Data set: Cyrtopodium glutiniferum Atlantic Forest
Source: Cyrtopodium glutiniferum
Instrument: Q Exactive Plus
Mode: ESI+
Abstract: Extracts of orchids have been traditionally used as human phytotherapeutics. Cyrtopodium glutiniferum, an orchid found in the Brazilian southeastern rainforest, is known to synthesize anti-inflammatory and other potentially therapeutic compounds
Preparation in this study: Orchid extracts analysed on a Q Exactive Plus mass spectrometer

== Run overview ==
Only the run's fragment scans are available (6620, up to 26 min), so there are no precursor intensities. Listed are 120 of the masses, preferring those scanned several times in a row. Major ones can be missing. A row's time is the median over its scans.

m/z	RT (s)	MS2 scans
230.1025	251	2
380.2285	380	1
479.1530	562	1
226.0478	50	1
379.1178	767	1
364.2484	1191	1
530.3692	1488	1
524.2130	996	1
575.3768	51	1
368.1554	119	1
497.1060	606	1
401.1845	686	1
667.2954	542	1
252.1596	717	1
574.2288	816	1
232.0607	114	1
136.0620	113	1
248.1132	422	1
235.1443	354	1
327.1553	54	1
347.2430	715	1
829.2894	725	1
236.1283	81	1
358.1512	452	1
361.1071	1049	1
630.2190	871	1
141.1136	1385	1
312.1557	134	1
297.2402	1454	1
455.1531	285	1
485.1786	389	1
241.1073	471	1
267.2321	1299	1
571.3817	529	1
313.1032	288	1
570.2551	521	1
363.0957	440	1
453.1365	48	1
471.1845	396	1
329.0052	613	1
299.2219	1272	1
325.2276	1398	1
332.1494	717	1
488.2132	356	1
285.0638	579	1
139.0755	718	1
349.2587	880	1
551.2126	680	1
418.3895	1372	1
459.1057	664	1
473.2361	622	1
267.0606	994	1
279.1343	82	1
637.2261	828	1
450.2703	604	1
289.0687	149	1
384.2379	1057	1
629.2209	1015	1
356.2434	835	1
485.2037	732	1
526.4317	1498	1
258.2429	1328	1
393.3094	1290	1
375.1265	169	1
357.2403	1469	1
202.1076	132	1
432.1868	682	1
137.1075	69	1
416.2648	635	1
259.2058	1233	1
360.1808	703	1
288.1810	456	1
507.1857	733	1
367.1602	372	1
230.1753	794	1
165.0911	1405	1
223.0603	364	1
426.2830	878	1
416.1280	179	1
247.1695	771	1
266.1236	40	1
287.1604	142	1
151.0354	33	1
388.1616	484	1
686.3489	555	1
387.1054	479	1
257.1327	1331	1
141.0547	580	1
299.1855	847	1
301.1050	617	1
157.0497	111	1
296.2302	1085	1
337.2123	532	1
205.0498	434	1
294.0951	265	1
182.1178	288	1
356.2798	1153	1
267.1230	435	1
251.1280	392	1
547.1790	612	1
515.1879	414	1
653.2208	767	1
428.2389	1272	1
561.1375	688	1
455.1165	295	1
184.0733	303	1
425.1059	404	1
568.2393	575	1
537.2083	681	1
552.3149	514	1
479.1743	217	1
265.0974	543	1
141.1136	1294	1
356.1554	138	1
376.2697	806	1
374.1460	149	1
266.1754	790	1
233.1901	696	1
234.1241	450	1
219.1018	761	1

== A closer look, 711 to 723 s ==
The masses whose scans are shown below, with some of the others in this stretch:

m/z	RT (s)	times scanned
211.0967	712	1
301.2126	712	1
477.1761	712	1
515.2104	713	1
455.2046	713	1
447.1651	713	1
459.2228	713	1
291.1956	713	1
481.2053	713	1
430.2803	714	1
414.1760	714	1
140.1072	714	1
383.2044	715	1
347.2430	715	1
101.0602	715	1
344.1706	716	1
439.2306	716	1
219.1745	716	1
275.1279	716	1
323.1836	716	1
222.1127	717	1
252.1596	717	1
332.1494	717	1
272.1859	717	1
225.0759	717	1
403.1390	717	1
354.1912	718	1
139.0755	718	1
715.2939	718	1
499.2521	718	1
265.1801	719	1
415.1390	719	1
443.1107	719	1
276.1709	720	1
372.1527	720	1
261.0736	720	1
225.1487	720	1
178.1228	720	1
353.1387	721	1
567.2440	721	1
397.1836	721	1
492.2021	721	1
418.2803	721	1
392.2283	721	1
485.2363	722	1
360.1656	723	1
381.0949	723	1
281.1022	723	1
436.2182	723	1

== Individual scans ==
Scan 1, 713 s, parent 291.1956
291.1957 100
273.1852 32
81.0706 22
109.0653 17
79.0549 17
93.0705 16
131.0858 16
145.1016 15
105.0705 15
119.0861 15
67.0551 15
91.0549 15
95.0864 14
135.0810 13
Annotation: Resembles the [M+H-2H2O]+ spectrum of FA 18:2;O3 (m/z 293.2111); the precursor differs by -H2. Ion formula C18H27O3+. Treat the relationship as a lead only.
Annotated peaks:
- 291.1957 C18H27O3+ (precursor)
- 273.1852 C18H25O2+ loss of H2O
- 145.1016 C11H13+
- 135.0810 C9H11O+
- 131.0858 C10H11+
- 119.0861 C9H11+
- 109.0653 C7H9O+
- 105.0705 C8H9+
- 95.0864 C7H11+
- 93.0705 C7H9+
- 91.0549 C7H7+
- 81.0706 C6H9+
- 79.0549 C6H7+
- 67.0551 C5H7+

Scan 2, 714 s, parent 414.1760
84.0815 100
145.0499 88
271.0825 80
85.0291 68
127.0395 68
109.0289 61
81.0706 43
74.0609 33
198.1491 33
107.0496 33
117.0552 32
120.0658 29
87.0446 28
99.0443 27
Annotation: Best ion formula, uncertain: C19H28NO9+. Estimated probability 0.65.
Annotated peaks:
- 271.0825 C12H15O7+
- 198.1491 C11H20NO2+
- 145.0499 C6H9O4+
- 127.0395 C6H7O3+
- 117.0552 C5H9O3+
- 109.0289 C6H5O2+
- 107.0496 C7H7O+
- 99.0443 C5H7O2+
- 87.0446 C4H7O2+
- 85.0291 C4H5O2+
- 81.0706 C6H9+

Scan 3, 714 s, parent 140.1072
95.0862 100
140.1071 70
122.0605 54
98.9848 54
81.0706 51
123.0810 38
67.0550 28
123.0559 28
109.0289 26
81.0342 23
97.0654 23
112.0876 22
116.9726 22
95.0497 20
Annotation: The ion is C8H14NO+. Estimated probability 0.94.
Annotated peaks:
- 140.1071 C8H14NO+ (precursor)
- 123.0810 C8H11O+ loss of NH3
- 97.0654 C6H9O+ loss of C2H5N
- 95.0862 C7H11+ loss of CH3NO
- 95.0497 C6H7O+ loss of C2H7N
- 81.0706 C6H9+ loss of C2H5NO
- 81.0342 C5H5O+ loss of C3H9N
- 67.0550 C5H7+ loss of C3H7NO

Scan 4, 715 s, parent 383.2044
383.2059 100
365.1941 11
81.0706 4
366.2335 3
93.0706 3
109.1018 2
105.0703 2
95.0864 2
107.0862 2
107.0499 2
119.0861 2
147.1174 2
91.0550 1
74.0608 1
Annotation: Best ion formula, uncertain: C18H32NaO7+. This scan alone may not settle the call. Estimated probability 0.79.
Annotated peaks:
- 383.2059 C18H32NaO7+ (precursor)
- 365.1941 C18H30NaO6+ loss of H2O
- 147.1174 C11H15+
- 119.0861 C9H11+
- 109.1018 C8H13+
- 107.0862 C8H11+
- 107.0499 C7H7O+
- 105.0703 C8H9+
- 95.0864 C7H11+
- 93.0706 C7H9+
- 91.0550 C7H7+
- 81.0706 C6H9+

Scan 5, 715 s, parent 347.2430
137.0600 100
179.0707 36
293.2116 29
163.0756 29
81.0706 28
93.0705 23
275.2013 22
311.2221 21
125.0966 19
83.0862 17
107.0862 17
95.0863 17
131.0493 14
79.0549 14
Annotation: C18H35O6+; most likely C18H34O6 as [M+H]+. No structure assigned. Estimated probability 0.95.
Annotated peaks:
- 311.2221 C18H31O4+ loss of 2 H2O
- 293.2116 C18H29O3+ loss of 3 H2O
- 275.2013 C18H27O2+
- 179.0707 C10H11O3+
- 163.0756 C10H11O2+
- 137.0600 C8H9O2+
- 131.0493 C9H7O+
- 125.0966 C8H13O+
- 107.0862 C8H11+
- 95.0863 C7H11+
- 93.0705 C7H9+
- 83.0862 C6H11+
- 81.0706 C6H9+
- 79.0549 C6H7+

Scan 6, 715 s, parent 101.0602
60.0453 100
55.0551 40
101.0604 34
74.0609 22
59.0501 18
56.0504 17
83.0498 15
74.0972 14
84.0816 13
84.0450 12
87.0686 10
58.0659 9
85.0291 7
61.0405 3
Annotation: Precursor loses H2O to 83.0498, C2H2O to 59.0501, CH2O2 to 55.0551. Small ions: 85.0291 C4H5O2+, 83.0498 C5H7O+. No formula scored well. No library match.

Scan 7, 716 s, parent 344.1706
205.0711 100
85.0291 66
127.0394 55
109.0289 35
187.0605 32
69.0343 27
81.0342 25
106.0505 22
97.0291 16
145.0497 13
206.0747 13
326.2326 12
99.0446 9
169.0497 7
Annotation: The ion is C16H26NO7+. Estimated probability 1.00.
Annotated peaks:
- 205.0711 C8H13O6+
- 187.0605 C8H11O5+
- 169.0497 C8H9O4+
- 145.0497 C6H9O4+
- 127.0394 C6H7O3+
- 109.0289 C6H5O2+
- 99.0446 C5H7O2+
- 97.0291 C5H5O2+
- 85.0291 C4H5O2+
- 81.0342 C5H5O+
- 69.0343 C4H5O+

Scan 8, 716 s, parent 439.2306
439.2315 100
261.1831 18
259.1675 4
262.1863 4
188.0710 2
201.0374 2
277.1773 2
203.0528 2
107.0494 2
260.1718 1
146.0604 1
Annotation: C21H36NaO8+; most likely C21H36O8 as [M+Na]+. No structure assigned. Estimated probability 0.97.
Annotated peaks:
- 439.2315 C21H36NaO8+ (precursor)
- 261.1831 C15H26NaO2+
- 259.1675 C15H24NaO2+
- 203.0528 C6H12NaO6+
- 201.0374 C6H10NaO6+
- 107.0494 C7H7O+

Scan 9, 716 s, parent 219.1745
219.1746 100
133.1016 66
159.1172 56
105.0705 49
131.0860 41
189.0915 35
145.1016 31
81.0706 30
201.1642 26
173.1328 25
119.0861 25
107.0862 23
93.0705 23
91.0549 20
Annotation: The ion is C15H23O+. Estimated probability 1.00.
Annotated peaks:
- 219.1746 C15H23O+ (precursor)
- 201.1642 C15H21+ loss of H2O
- 173.1328 C13H17+ loss of C2H6O
- 159.1172 C12H15+ loss of C3H8O
- 145.1016 C11H13+ loss of C4H10O
- 133.1016 C10H13+ loss of C5H10O
- 131.0860 C10H11+ loss of C5H12O
- 119.0861 C9H11+
- 107.0862 C8H11+
- 105.0705 C8H9+
- 93.0705 C7H9+
- 91.0549 C7H7+
- 81.0706 C6H9+

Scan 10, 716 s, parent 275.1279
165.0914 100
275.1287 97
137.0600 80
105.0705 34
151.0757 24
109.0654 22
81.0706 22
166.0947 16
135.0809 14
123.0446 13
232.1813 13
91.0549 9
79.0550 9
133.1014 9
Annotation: C16H19O4+; most likely C16H18O4 as [M+H]+. No structure assigned. Estimated probability 0.99. Likely class: Stilbenes.
Annotated peaks:
- 275.1287 C16H19O4+ (precursor)
- 165.0914 C10H13O2+
- 151.0757 C9H11O2+
- 137.0600 C8H9O2+
- 135.0809 C9H11O+
- 133.1014 C10H13+
- 123.0446 C7H7O2+
- 109.0654 C7H9O+
- 105.0705 C8H9+
- 91.0549 C7H7+
- 81.0706 C6H9+
- 79.0550 C6H7+

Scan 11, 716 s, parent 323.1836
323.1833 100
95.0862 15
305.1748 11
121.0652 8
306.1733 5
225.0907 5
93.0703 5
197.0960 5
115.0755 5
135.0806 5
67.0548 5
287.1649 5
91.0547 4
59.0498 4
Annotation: Precursor loses H2O to 305.1748. Small ions: 135.0806 C9H11O+, 121.0652 C8H9O+, 115.0755 C6H11O2+, 95.0862 C7H11+, 93.0703 C7H9+, 91.0547 C7H7+, 67.0548 C5H7+, 59.0498 C3H7O+. No formula scored well. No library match.

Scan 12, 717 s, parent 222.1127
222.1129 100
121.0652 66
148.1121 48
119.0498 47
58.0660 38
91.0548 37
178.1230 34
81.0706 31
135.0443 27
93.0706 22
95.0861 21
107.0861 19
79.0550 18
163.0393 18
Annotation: The ion is C12H16NO3+. Estimated probability 0.94.
Annotated peaks:
- 222.1129 C12H16NO3+ (precursor)
- 178.1230 C11H16NO+ loss of CO2
- 163.0393 C9H7O3+ loss of C3H9N
- 148.1121 C10H14N+ loss of C2H2O3
- 135.0443 C8H7O2+ loss of C4H9NO
- 121.0652 C8H9O+
- 119.0498 C8H7O+
- 107.0861 C8H11+
- 95.0861 C7H11+
- 93.0706 C7H9+
- 91.0548 C7H7+
- 81.0706 C6H9+
- 79.0550 C6H7+
- 58.0660 C3H8N+

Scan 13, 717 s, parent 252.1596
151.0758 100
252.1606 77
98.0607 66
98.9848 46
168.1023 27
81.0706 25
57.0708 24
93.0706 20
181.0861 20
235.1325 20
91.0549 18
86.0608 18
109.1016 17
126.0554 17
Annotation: The ion is C14H22NO3+. Estimated probability 0.94.
Annotated peaks:
- 252.1606 C14H22NO3+ (precursor)
- 181.0861 C10H13O3+ loss of C4H9N
- 168.1023 C9H14NO2+ loss of C5H8O
- 151.0758 C9H11O2+
- 126.0554 C6H8NO2+
- 109.1016 C8H13+
- 98.0607 C5H8NO+
- 93.0706 C7H9+
- 91.0549 C7H7+
- 86.0608 C4H8NO+
- 81.0706 C6H9+
- 57.0708 C4H9+

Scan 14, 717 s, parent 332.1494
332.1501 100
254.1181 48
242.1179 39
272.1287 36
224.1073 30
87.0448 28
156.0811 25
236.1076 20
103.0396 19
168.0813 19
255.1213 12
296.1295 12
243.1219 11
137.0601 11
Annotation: C18H22NO5+; most likely C18H21NO5 as [M+H]+. No structure assigned. Estimated probability 0.89.
Annotated peaks:
- 332.1501 C18H22NO5+ (precursor)
- 296.1295 C18H18NO3+ loss of 2 H2O
- 272.1287 C16H18NO3+ loss of C2H4O2
- 254.1181 C16H16NO2+ loss of C2H6O3
- 242.1179 C15H16NO2+ loss of C3H6O3
- 236.1076 C16H14NO+
- 224.1073 C15H14NO+
- 168.0813 C12H10N+
- 156.0811 C11H10N+
- 137.0601 C8H9O2+
- 103.0396 C4H7O3+
- 87.0448 C4H7O2+

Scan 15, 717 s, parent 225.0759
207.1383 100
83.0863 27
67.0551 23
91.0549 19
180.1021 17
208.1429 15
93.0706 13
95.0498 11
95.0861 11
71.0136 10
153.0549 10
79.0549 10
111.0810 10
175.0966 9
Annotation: The ion is C11H13O5+.

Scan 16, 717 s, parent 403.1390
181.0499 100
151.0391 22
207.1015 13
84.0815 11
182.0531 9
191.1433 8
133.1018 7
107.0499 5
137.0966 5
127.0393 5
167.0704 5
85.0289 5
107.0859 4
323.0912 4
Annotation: Small ions: 151.0391 C8H7O3+, 137.0966 C9H13O+, 133.1018 C10H13+, 107.0499 C7H7O+, 84.0815 C5H10N+. No formula scored well. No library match.

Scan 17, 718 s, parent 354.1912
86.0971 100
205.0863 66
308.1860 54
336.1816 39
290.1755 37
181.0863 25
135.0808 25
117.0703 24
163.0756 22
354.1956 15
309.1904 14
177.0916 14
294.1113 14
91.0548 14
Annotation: C18H28NO6+; most likely C18H27NO6 as [M+H]+. No structure assigned. Estimated probability 0.92. Likely class: Carboxylic acids and derivatives.
Possible structures for C18H27NO6 [M+H]+ (probability):
- CCC(C)C(NC(=O)CC1CCC(=O)C1CC=CCC(=O)O)C(=O)O: 47%
- something else: 53%
Annotated peaks:
- 354.1956 C18H28NO6+ (precursor)
- 336.1816 C18H26NO5+ loss of H2O
- 308.1860 C17H26NO4+ loss of CH2O2
- 294.1113 C15H18O6+•
- 290.1755 C17H24NO3+ loss of CH2O2 + H2O
- 205.0863 C12H13O3+
- 181.0863 C10H13O3+
- 177.0916 C11H13O2+
- 163.0756 C10H11O2+
- 135.0808 C9H11O+
- 117.0703 C9H9+
- 91.0548 C7H7+
- 86.0971 C5H12N+

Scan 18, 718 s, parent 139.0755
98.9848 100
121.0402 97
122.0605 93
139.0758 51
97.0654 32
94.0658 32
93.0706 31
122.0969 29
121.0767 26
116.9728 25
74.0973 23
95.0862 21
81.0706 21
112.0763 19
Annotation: The ion is C8H11O2+. Much of the strong signal is not assigned to this ion.

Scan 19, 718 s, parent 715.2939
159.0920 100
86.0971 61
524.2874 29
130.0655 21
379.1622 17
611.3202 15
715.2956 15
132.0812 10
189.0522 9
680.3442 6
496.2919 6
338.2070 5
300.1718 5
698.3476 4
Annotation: Small ions: 159.0920 C10H11N2+, 132.0812 C9H10N+, 130.0655 C9H8N+, 86.0971 C5H12N+. No formula scored well. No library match.

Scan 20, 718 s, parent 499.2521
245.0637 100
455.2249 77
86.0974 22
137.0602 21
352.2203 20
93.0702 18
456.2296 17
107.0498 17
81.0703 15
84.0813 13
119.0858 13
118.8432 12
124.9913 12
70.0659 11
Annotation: Small ions: 137.0602 C8H9O2+, 119.0858 C9H11+, 107.0498 C7H7O+, 93.0702 C7H9+, 84.0813 C5H10N+, 81.0703 C6H9+, 70.0659 C4H8N+. No formula scored well. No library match.

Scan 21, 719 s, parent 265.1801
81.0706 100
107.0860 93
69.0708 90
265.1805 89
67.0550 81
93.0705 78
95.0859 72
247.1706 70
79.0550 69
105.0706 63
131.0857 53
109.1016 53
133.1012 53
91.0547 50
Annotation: The ion is C16H25O3+. Estimated probability 1.00.
Annotated peaks:
- 265.1805 C16H25O3+ (precursor)
- 247.1706 C16H23O2+ loss of H2O
- 133.1012 C10H13+
- 131.0857 C10H11+
- 109.1016 C8H13+
- 107.0860 C8H11+
- 105.0706 C8H9+
- 95.0859 C7H11+
- 93.0705 C7H9+
- 91.0547 C7H7+
- 81.0706 C6H9+
- 79.0550 C6H7+
- 69.0708 C5H9+
- 67.0550 C5H7+

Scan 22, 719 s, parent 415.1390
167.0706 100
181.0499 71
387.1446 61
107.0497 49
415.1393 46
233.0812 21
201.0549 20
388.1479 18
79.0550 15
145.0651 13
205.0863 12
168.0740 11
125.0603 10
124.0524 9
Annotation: The ion is C22H23O8+. Estimated probability 0.99.
Possible structures (probability):
- COc1cc(C=C(C=O)C(C=O)=Cc2cc(OC)c(O)c(OC)c2)cc(OC)c1O as [M+H]+: 19%
- C=C(C(=O)c1cc(OC)c(O)c(OC)c1)C(CO)C(=O)c1cc(OC)c(O)c(OC)c1 as [M+H-H2O]+: 7%
- COc1cc(C2OC(=O)C3C(c4cc(OC)c(O)c(OC)c4)OCC23)cc(OC)c1O as [M+H-H2O]+ (in silico): 4%
- something else: 70%
Annotated peaks:
- 415.1393 C22H23O8+ (precursor)
- 387.1446 C21H23O7+ loss of CO
- 233.0812 C13H13O4+
- 205.0863 C12H13O3+
- 201.0549 C12H9O3+
- 181.0499 C9H9O4+
- 167.0706 C9H11O3+
- 145.0651 C10H9O+
- 125.0603 C7H9O2+
- 107.0497 C7H7O+
- 79.0550 C6H7+

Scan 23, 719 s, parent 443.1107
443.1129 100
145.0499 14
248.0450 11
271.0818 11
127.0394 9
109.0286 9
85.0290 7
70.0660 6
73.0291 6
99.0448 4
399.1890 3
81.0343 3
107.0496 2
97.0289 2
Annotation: Small ions: 145.0499 C6H9O4+, 127.0394 C6H7O3+, 109.0286 C6H5O2+, 107.0496 C7H7O+, 99.0448 C5H7O2+, 97.0289 C5H5O2+, 85.0290 C4H5O2+, 73.0291 C3H5O2+. No formula scored well. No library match.

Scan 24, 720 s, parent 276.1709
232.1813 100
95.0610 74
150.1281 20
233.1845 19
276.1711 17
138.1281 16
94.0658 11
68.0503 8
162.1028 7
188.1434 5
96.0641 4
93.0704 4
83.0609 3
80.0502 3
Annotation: The ion is C15H22N3O2+. Estimated probability 0.95.
Possible structures for C15H21N3O2 [M+H]+ (probability):
- CCCCCc1cccn1C(Cc1cnc[nH]1)C(=O)O (in silico): 12%
- something else: 88%
Annotated peaks:
- 276.1711 C15H22N3O2+ (precursor)
- 232.1813 C14H22N3+ loss of CO2
- 188.1434 C13H18N+ loss of C2H4N2O2
- 162.1028 C9H12N3+
- 150.1281 C10H16N+
- 138.1281 C9H16N+
- 95.0610 C5H7N2+
- 94.0658 C6H8N+
- 68.0503 C4H6N+

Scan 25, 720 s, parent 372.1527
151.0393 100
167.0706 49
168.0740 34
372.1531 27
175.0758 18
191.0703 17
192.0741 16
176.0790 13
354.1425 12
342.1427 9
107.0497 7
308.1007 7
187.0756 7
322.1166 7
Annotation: Likely calcium adduct ion: CaC10H28N4O8+. Estimated probability 0.56.

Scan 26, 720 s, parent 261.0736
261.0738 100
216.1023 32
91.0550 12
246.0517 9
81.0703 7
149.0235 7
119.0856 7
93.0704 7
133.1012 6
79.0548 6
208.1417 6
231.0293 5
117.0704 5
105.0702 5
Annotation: Best ion formula, uncertain: C12H14NaO5+. This scan alone may not settle the call. Estimated probability 0.84.
Annotated peaks:
- 261.0738 C12H14NaO5+ (precursor)
- 246.0517 C11H11NaO5+•
- 149.0235 C8H5O3+
- 133.1012 C10H13+
- 119.0856 C9H11+
- 117.0704 C9H9+
- 105.0702 C8H9+
- 93.0704 C7H9+
- 91.0550 C7H7+
- 81.0703 C6H9+
- 79.0548 C6H7+

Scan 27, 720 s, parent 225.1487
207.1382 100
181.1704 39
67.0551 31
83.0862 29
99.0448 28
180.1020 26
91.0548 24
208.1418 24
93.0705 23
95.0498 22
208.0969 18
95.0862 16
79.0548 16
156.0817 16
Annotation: C13H21O3+; most likely C13H20O3 as [M+H]+. No structure assigned. Estimated probability 1.00.
Possible structures for C13H20O3 [M+H]+ (probability):
- Methyl jasmonate, CCC=CCC1C(=O)CCC1CC(=O)OC: 12%
- something else: 88%
Annotated peaks:
- 207.1382 C13H19O2+ loss of H2O
- 99.0448 C5H7O2+
- 95.0862 C7H11+
- 95.0498 C6H7O+
- 93.0705 C7H9+
- 91.0548 C7H7+
- 83.0862 C6H11+
- 79.0548 C6H7+
- 67.0551 C5H7+

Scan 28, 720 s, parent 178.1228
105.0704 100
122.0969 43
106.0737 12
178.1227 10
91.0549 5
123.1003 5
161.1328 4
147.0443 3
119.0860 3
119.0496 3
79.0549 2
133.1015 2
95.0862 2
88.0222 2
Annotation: C11H16NO+; most likely C11H15NO as [M+H]+. No structure assigned. Estimated probability 0.97. Likely class: Benzene and substituted derivatives.
Possible structures for C11H15NO [M+H]+ (probability):
- N-Phenethylpropionamide, CCC(=O)NCCc1ccccc1: 37%
- something else: 63%
Annotated peaks:
- 178.1227 C11H16NO+ (precursor)
- 122.0969 C8H12N+ loss of C3H4O
- 105.0704 C8H9+ loss of C3H7NO
- 91.0549 C7H7+ loss of C4H9NO

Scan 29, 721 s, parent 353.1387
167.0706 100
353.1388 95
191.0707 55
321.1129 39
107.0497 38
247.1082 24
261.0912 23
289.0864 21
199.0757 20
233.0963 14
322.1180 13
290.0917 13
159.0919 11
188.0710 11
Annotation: Precursor loses CH4O to 321.1129. Small ions: 159.0919 C10H11N2+, 107.0497 C7H7O+. No formula scored well. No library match.

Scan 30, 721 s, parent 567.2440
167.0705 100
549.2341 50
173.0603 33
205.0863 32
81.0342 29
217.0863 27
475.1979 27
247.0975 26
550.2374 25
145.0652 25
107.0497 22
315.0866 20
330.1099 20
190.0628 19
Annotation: C28H39O12+; most likely C28H38O12 as [M+H]+. No structure assigned. Estimated probability 0.99. Likely class: Furanoid lignans.
Possible structures for C28H38O12 [M+H]+ (probability):
- COc1cc(C2OCC3C(c4cc(OC)c(OC(CO)CO)c(OC)c4)OCC23)cc(OC)c1OC(CO)CO (in silico): 12%
- something else: 88%
Annotated peaks:
- 549.2341 C28H37O11+ loss of H2O
- 475.1979 C25H31O9+ loss of C3H8O3
- 247.0975 C14H15O4+
- 217.0863 C13H13O3+
- 205.0863 C12H13O3+
- 190.0628 C11H10O3+•
- 173.0603 C11H9O2+
- 167.0705 C9H11O3+
- 145.0652 C10H9O+
- 107.0497 C7H7O+
- 81.0342 C5H5O+

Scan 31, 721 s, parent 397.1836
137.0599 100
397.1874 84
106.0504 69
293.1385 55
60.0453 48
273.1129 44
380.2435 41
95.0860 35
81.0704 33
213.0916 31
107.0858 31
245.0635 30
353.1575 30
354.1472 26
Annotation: C18H30NaO8+; most likely C18H30O8 as [M+Na]+. No structure assigned. Estimated probability 0.92.
Annotated peaks:
- 397.1874 C18H30NaO8+ (precursor)
- 273.1129 C16H17O4+
- 245.0635 C8H14NaO7+
- 213.0916 C14H13O2+
- 137.0599 C8H9O2+
- 107.0858 C8H11+
- 95.0860 C7H11+
- 81.0704 C6H9+

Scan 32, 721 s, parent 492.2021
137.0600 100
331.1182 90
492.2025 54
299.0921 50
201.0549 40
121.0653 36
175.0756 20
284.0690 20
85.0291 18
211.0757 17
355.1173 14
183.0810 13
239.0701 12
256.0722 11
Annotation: Best ion formula, uncertain: C28H30NO7+. Estimated probability 0.71.
Annotated peaks:
- 492.2025 C28H30NO7+ (precursor)
- 331.1182 C18H19O6+
- 299.0921 C17H15O5+
- 284.0690 C16H12O5+•
- 211.0757 C14H11O2+
- 201.0549 C12H9O3+
- 183.0810 C13H11O+
- 175.0756 C11H11O2+
- 137.0600 C8H9O2+
- 121.0653 C8H9O+
- 85.0291 C4H5O2+

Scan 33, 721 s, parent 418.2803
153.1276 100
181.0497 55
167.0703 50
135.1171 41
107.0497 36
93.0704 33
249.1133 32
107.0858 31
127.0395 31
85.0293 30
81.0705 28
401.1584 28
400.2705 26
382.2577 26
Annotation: Best ion formula, uncertain: C21H40NO7+. Estimated probability 0.79.
Annotated peaks:
- 400.2705 C21H38NO6+ loss of H2O
- 181.0497 C9H9O4+
- 167.0703 C9H11O3+
- 153.1276 C10H17O+
- 135.1171 C10H15+
- 127.0395 C6H7O3+
- 107.0858 C8H11+
- 107.0497 C7H7O+
- 93.0704 C7H9+
- 85.0293 C4H5O2+
- 81.0705 C6H9+

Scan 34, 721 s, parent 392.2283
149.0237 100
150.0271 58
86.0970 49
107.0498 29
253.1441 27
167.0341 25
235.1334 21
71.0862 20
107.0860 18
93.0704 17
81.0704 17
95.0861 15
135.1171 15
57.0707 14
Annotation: Comes out with scan 31, and together they fit one molecule, C18H30O8, as [M+Na]+ there and [M+NH4]+ here. That would make the ion C18H34NO8+.
Annotated peaks:
- 167.0341 C8H7O4+
- 149.0237 C8H5O3+
- 135.1171 C10H15+
- 107.0860 C8H11+
- 107.0498 C7H7O+
- 95.0861 C7H11+
- 93.0704 C7H9+
- 81.0704 C6H9+
- 71.0862 C5H11+
- 57.0707 C4H9+

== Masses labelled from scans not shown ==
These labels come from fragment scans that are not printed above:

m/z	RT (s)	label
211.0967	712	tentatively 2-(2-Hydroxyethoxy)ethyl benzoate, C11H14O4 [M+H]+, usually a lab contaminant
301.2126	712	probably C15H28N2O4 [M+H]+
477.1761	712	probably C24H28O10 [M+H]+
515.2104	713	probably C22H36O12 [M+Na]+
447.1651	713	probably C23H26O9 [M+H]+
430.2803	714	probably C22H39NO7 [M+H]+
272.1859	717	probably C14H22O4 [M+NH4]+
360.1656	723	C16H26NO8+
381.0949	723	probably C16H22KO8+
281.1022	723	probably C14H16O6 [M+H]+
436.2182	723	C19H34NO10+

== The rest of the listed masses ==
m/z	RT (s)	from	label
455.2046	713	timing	probably [M+K]+ of the molecule that gives 439.2306 (C21H36O8)
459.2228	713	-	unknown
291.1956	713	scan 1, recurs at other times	C18H27O3+ (perhaps background, or a peak's tail)
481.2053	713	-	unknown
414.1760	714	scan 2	tentatively C19H28NO9+
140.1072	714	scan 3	C8H14NO+
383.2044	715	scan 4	tentatively C18H32NaO7+
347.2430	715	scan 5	probably C18H34O6 [M+H]+
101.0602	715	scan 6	unknown
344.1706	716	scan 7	C16H26NO7+
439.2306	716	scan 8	probably C21H36O8 [M+Na]+
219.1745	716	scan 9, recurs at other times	C15H23O+ (perhaps background, or a peak's tail)
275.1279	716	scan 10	probably C16H18O4 [M+H]+
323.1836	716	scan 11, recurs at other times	unknown (perhaps background, or a peak's tail)
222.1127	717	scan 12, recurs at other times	C12H16NO3+ (perhaps background, or a peak's tail)
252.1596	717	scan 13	C14H22NO3+
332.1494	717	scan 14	probably C18H21NO5 [M+H]+
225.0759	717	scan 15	probably C11H13O5+
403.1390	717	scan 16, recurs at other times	unknown (perhaps background, or a peak's tail)
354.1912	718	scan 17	probably C18H27NO6 [M+H]+
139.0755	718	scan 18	probably C8H11O2+ (the spectrum may be mixed)
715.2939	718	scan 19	unknown
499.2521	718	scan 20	unknown
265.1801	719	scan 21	C16H25O3+
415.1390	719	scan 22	C22H23O8+
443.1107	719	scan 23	unknown
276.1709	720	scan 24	C15H22N3O2+
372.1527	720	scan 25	probably a calcium adduct ion
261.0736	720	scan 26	tentatively C12H14NaO5+
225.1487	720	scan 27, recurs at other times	probably C13H20O3 [M+H]+ (perhaps background, or a peak's tail)
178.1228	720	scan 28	probably C11H15NO [M+H]+
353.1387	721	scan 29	unknown
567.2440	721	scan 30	probably C28H38O12 [M+H]+
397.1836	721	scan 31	probably C18H30O8 [M+Na]+
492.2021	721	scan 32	tentatively C28H30NO7+
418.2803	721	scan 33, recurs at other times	tentatively C21H40NO7+ (perhaps background, or a peak's tail)
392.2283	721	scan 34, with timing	probably [M+NH4]+ of the molecule that gives 397.1836 (C18H30O8)
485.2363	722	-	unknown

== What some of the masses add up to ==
- At 716 s, 2 masses probably come from one molecule, C21H36O8: 439.2306 [M+Na]+ and 455.2046 [M+K]+.
- At 721 s, 2 masses probably come from one molecule, C18H30O8: 397.1836 [M+Na]+ and 392.2283 [M+NH4]+.